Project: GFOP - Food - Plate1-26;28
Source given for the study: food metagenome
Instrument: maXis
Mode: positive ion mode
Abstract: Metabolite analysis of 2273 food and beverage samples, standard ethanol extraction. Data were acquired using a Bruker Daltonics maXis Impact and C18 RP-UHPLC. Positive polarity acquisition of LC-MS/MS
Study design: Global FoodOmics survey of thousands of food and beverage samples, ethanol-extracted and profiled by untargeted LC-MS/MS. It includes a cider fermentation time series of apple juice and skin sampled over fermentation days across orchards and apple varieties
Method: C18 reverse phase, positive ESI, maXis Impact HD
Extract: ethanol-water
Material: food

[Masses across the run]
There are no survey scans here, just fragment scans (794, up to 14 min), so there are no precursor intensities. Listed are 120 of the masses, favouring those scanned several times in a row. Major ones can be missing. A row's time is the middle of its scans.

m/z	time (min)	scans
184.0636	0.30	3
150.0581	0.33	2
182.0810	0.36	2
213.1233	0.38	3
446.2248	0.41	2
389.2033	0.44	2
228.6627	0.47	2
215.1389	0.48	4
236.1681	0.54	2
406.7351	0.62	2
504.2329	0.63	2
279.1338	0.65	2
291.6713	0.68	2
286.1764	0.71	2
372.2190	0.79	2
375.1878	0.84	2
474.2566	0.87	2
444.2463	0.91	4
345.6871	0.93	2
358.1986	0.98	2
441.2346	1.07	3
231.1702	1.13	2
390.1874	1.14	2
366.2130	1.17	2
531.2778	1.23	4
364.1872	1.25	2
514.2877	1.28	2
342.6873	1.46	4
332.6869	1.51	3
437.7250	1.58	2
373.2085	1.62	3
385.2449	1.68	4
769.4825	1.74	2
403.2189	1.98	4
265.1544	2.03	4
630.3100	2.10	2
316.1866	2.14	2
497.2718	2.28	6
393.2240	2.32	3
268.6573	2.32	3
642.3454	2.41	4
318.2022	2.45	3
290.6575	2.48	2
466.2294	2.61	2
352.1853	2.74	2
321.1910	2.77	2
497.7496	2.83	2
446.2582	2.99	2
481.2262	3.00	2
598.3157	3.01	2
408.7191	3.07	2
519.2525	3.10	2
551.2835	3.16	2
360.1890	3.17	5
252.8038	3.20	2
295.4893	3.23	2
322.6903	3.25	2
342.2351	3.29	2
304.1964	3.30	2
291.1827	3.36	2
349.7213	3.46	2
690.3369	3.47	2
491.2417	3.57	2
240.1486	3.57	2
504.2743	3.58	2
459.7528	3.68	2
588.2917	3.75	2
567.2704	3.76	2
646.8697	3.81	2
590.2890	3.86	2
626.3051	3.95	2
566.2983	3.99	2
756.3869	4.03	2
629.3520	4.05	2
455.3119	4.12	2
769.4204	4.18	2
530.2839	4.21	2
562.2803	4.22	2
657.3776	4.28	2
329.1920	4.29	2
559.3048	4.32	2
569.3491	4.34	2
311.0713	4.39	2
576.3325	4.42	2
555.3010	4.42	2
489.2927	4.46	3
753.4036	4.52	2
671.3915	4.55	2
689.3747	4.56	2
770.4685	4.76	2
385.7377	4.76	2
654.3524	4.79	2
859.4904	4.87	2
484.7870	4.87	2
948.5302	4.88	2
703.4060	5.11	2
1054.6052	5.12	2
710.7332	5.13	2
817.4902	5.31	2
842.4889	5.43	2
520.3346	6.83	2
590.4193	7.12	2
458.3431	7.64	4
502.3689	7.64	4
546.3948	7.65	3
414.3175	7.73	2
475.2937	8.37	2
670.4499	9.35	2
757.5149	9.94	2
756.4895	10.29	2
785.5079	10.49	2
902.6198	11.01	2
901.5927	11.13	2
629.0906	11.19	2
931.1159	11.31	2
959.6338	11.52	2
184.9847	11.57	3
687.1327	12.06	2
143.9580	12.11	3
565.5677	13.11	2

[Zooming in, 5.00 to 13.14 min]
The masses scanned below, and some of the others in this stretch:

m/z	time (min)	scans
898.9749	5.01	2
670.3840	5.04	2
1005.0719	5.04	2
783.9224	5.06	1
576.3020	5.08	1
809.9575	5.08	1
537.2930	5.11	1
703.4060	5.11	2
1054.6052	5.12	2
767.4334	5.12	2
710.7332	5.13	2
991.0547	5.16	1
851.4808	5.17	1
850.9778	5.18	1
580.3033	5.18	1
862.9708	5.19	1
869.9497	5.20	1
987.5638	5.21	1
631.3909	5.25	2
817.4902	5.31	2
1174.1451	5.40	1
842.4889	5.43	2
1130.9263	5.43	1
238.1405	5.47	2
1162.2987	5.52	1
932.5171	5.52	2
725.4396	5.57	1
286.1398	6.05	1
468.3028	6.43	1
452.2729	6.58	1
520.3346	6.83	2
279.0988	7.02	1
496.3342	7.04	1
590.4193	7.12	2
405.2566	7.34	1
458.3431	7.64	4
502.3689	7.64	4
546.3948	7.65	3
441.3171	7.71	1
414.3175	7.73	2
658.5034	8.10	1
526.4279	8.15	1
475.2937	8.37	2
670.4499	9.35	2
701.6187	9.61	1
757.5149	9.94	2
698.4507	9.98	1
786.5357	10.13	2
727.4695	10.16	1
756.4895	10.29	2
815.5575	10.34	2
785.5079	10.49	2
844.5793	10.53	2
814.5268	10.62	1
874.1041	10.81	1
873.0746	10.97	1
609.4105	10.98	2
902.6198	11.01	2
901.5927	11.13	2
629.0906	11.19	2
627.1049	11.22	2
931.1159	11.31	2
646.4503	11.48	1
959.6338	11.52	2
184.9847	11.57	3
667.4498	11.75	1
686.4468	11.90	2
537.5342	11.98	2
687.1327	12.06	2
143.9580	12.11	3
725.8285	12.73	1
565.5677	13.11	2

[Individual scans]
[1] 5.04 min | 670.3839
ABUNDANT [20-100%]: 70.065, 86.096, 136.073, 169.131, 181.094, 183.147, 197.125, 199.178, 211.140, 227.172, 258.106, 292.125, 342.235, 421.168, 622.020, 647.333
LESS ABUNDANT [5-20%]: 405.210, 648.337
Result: Low-mass fragments fit 86.096 C5H12N+, 70.065 C4H8N+. Often a marker: 86.096 (leucine or isoleucine immonium), 70.065 (proline immonium); isomers are possible.

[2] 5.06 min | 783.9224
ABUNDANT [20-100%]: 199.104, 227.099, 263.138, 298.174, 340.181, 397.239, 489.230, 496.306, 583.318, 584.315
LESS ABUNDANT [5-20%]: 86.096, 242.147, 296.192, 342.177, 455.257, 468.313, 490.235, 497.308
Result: Low-mass fragments fit 86.096 C5H12N+. Often a marker: 86.096 (leucine or isoleucine immonium); isomers are possible.

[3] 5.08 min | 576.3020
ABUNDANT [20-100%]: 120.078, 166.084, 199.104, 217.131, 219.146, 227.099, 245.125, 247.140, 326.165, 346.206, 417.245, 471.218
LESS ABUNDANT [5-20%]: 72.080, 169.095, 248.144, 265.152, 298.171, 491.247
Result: Ion C28H42N5O8+, likely [M+H]+ of C28H41N5O8; structure open.
Fragment ions: 72.080: C4H10N+; 169.095: C6H11N5O+•; 199.104: C4H15N4O5+; 219.146: C8H19N4O3+; 227.099: C5H15N4O6+; 245.125: C9H17N4O4+; 247.140: C9H19N4O4+; 298.171: C9H24N5O6+

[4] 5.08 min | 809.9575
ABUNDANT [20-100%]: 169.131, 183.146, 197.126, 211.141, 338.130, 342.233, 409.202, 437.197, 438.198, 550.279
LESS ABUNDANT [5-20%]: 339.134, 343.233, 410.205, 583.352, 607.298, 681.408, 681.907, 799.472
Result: Unassigned.

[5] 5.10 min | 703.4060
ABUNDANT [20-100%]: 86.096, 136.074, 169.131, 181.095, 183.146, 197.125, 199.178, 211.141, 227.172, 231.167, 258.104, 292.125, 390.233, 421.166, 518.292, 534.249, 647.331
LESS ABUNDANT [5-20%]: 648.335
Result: Low-mass fragments fit 86.096 C5H12N+. Often a marker: 86.096 (leucine or isoleucine immonium); isomers are possible.

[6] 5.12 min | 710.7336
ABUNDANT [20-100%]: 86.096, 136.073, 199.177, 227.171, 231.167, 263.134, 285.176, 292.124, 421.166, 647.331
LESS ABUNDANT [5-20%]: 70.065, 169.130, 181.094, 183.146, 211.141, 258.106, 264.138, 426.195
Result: Low-mass fragments fit 86.096 C5H12N+, 70.065 C4H8N+. Often a marker: 86.096 (leucine or isoleucine immonium); isomers are possible.

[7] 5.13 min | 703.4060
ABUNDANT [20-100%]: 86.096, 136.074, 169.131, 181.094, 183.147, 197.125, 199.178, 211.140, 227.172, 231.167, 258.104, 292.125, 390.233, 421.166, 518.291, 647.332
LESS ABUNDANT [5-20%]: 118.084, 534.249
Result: Low-mass fragments fit 86.096 C5H12N+. Often a marker: 86.096 (leucine or isoleucine immonium); isomers are possible.

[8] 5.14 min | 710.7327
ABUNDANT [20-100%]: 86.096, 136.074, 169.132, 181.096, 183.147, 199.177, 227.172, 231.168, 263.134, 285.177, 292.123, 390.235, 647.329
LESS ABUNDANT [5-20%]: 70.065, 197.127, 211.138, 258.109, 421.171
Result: Low-mass fragments fit 86.096 C5H12N+, 70.065 C4H8N+. Often a marker: 86.096 (leucine or isoleucine immonium); isomers are possible.

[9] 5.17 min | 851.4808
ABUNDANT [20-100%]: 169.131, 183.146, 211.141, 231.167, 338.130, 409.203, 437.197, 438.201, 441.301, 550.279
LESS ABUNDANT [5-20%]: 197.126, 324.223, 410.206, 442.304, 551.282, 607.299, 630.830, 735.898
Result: Unassigned.

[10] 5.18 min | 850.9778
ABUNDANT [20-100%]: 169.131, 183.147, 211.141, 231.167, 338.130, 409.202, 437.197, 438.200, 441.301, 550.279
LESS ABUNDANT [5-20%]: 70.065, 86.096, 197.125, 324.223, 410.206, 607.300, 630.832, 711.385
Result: Low-mass fragments fit 86.096 C5H12N+, 70.065 C4H8N+.

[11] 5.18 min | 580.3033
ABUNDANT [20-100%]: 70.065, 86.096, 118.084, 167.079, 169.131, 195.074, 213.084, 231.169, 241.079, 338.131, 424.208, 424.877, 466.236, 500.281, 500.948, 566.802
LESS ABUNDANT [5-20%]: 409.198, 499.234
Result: Low-mass fragments fit 86.096 C5H12N+, 70.065 C4H8N+. Often a marker: 86.096 (leucine or isoleucine immonium), 70.065 (proline immonium); isomers are possible.

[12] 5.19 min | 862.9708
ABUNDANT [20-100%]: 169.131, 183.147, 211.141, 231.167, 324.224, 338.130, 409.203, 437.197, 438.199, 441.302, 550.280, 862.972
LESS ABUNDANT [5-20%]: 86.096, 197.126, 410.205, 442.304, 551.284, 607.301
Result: Low-mass fragments fit 86.096 C5H12N+.

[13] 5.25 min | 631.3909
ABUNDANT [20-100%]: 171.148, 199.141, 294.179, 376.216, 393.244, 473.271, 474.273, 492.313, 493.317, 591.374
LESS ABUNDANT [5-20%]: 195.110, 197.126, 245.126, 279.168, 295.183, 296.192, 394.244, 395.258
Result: No confident match or formula.

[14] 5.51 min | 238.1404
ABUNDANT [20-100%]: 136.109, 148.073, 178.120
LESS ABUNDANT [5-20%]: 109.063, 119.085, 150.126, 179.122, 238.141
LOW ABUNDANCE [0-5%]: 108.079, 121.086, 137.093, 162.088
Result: Losses from the precursor: C2H4O2 to 178.120.

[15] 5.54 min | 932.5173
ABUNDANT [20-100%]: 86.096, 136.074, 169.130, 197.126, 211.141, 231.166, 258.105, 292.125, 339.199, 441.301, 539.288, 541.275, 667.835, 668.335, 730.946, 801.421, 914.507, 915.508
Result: Best ion formula, uncertain: C46H78NO18+. Another ion of the same compound would help confirm this.

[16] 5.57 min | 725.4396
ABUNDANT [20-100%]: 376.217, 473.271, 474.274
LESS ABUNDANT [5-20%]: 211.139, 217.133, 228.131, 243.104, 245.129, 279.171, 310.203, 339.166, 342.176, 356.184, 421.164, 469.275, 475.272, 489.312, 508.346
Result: No confident match or formula.

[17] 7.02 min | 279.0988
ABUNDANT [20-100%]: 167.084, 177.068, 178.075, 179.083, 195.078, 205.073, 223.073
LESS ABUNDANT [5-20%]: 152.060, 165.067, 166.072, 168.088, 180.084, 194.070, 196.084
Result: Best ion formula, uncertain: C16H16NaO3+. Another ion of the same compound would help confirm this.
Fragment ions: 194.070: C12H11NaO+•; 195.078: C12H12NaO+ (C4H4O2 lost); 223.073: C13H12NaO2+ (C3H4O lost)

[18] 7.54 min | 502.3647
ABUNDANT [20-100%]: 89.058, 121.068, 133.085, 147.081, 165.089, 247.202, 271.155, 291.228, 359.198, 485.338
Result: Losses from the precursor: NH3 to 485.338. Low-mass fragments fit 133.085 C6H13O3+. Often a marker: 133.085 (polyethylene glycol unit); isomers are possible.

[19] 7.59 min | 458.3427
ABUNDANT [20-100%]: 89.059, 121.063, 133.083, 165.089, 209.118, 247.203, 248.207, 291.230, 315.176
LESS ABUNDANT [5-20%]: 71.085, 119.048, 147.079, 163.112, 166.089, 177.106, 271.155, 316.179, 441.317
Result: Losses from the precursor: NH3 to 441.317. Low-mass fragments fit 163.112 C11H15O+, 71.085 C5H11+.

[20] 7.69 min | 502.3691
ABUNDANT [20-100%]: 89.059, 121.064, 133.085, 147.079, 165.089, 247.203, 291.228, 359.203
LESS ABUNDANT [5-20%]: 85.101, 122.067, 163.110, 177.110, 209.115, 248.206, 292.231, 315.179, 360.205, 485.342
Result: Losses from the precursor: NH3 to 485.342. Low-mass fragments fit 89.059 C4H9O2+, 85.101 C6H13+. Often a marker: 89.059 (polyethylene glycol unit); isomers are possible.

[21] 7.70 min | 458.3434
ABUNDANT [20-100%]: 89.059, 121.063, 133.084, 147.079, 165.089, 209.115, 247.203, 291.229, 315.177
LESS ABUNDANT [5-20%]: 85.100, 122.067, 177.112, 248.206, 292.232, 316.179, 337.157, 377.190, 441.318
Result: Low-mass fragments fit 89.059 C4H9O2+, 85.100 C6H13+. Often a marker: 89.059 (polyethylene glycol unit); isomers are possible.

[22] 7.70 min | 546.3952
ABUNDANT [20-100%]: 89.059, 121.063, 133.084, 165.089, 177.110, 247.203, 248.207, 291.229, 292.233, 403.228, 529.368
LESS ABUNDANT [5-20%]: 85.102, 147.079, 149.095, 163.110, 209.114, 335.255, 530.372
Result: Losses from the precursor: NH3 to 529.368. Low-mass fragments fit 89.059 C4H9O2+. Often a marker: 89.059 (polyethylene glycol unit); isomers are possible.

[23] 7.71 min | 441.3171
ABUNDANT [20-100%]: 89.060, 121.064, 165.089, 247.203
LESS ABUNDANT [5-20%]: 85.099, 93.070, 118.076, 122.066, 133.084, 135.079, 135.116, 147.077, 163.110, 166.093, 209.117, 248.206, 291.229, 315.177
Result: Low-mass fragments fit 135.116 C10H15+, 93.070 C7H9+, 89.060 C4H9O2+. Often a marker: 89.060 (polyethylene glycol unit); isomers are possible.

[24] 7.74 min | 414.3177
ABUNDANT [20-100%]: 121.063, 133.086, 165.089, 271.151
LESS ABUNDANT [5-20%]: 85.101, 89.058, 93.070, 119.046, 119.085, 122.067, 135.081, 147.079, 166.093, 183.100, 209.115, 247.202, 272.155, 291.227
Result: Low-mass fragments fit 133.086 C6H13O3+, 85.101 C6H13+. Often a marker: 133.086 (polyethylene glycol unit); isomers are possible.

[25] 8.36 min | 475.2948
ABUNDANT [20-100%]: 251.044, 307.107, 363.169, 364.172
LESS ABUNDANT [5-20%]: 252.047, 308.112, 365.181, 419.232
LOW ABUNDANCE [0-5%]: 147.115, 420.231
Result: Best ion formula, uncertain: C28H44O4P+. This scan alone may not settle the call.

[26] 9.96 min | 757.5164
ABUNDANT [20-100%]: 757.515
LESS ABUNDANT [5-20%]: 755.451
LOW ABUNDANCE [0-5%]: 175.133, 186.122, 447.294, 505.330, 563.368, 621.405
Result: Best ion formula, uncertain: C43H75NaO7P+. Another ion of the same compound would help confirm this.

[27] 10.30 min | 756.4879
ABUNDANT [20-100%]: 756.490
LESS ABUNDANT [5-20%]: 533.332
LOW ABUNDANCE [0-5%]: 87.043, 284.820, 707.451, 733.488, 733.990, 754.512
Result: Best ion formula, uncertain: C40H70NO12+.

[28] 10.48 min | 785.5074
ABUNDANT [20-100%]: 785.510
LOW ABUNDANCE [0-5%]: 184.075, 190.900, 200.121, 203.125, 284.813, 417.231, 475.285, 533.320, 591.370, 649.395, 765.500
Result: A weak lead: PS 35:5, C41H70NO10P, [M+NH4]+.

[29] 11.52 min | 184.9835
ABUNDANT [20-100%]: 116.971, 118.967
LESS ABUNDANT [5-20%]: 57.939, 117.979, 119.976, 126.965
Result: Reads as inorganic or metal-containing ion.

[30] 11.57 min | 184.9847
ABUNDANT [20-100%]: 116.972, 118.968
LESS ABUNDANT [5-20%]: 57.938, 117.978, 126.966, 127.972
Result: Reads as inorganic or metal-containing ion.

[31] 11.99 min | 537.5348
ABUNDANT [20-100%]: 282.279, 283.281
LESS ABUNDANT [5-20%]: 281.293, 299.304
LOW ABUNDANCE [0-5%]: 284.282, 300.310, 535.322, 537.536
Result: Tentatively N-[2-(hexadecanoylamino)ethyl]hexadecanamide, CCCCCCCCCCCCCCCC(=O)NCCNC(=O)CCCCCCCCCCCCCCC or a related isomer (C34H68N2O2, [M+H]+). Class: Fatty Acyls.
Fragment ions: 282.279: C18H36NO+; 299.304: C18H39N2O+; 537.536: precursor

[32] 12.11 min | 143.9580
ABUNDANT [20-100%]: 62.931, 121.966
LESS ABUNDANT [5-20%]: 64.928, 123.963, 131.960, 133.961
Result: Reads as inorganic or metal-containing ion.

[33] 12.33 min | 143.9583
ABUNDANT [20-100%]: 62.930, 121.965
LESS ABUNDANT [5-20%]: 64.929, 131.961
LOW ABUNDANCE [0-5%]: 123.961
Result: Reads as inorganic or metal-containing ion.

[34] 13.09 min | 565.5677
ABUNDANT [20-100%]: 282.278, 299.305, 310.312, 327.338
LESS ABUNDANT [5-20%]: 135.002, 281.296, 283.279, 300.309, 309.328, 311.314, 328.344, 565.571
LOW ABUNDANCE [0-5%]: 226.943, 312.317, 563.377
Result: Best ion formula, uncertain: C36H73N2O2+. This spectrum alone may not be enough to confirm it.
Structure candidates for C36H72N2O2 [M+H]+, most likely first: N-[2-(hexadecanoylamino)ethyl]octadecanamide, CCCCCCCCCCCCCCCCCC(=O)NCCNC(=O)CCCCCCCCCCCCCCC, p=0.11; CCCCCCCCCCCCCCCC(=O)NCCN(CC)C(=O)CCCCCCCCCCCCCCC (in silico), p=0.05; other, p=0.84
Fragment ions: 281.296: C18H37N2+; 282.278: C18H36NO+; 299.305: C18H39N2O+; 327.338: C20H43N2O+; 565.571: precursor

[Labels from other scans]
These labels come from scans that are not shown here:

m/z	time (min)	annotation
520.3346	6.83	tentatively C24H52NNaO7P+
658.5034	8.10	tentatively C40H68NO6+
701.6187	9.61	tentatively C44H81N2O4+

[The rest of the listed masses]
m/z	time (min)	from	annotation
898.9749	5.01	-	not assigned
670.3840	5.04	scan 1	not assigned
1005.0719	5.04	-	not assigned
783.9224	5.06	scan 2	not assigned
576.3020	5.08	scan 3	probably C28H41N5O8 [M+H]+
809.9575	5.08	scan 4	not assigned
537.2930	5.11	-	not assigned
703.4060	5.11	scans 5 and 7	not assigned
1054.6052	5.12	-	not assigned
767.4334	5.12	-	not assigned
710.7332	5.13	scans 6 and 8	not assigned
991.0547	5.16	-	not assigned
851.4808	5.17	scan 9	not assigned
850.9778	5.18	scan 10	not assigned
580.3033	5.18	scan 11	not assigned
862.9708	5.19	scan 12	not assigned
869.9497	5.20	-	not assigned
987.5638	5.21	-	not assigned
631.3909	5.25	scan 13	not assigned
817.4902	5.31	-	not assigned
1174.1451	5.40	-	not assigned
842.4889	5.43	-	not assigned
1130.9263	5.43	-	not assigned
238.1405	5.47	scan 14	not assigned
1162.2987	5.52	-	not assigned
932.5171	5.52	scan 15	tentatively C46H78NO18+
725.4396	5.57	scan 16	not assigned
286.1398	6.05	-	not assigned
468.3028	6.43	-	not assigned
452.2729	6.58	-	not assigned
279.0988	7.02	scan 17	tentatively C16H16NaO3+
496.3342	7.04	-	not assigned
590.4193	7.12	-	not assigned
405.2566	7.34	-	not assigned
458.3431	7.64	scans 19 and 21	not assigned
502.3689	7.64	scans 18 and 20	not assigned
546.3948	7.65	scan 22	not assigned
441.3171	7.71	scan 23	not assigned
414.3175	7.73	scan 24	not assigned
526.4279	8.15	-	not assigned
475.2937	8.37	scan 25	tentatively C28H44O4P+
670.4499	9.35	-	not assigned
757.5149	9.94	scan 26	tentatively C43H75NaO7P+
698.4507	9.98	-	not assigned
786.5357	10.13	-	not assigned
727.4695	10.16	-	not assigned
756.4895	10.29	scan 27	tentatively C40H70NO12+
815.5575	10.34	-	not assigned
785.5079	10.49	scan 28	tentatively PS 35:5, C41H70NO10P [M+NH4]+
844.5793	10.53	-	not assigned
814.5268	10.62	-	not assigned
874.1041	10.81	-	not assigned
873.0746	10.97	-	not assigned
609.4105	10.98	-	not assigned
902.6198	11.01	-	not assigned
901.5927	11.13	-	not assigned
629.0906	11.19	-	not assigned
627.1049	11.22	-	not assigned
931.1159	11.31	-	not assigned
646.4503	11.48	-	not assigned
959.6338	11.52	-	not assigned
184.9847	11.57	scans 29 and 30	probably an inorganic or metal-containing ion
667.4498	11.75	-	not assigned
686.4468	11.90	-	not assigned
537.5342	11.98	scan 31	tentatively N-[2-(hexadecanoylamino)ethyl]hexadecanamide or an isomer, C34H68N2O2 [M+H]+, usually a lab contaminant
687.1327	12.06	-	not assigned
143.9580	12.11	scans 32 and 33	probably an inorganic or metal-containing ion
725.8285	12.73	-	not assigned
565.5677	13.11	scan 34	tentatively C36H73N2O2+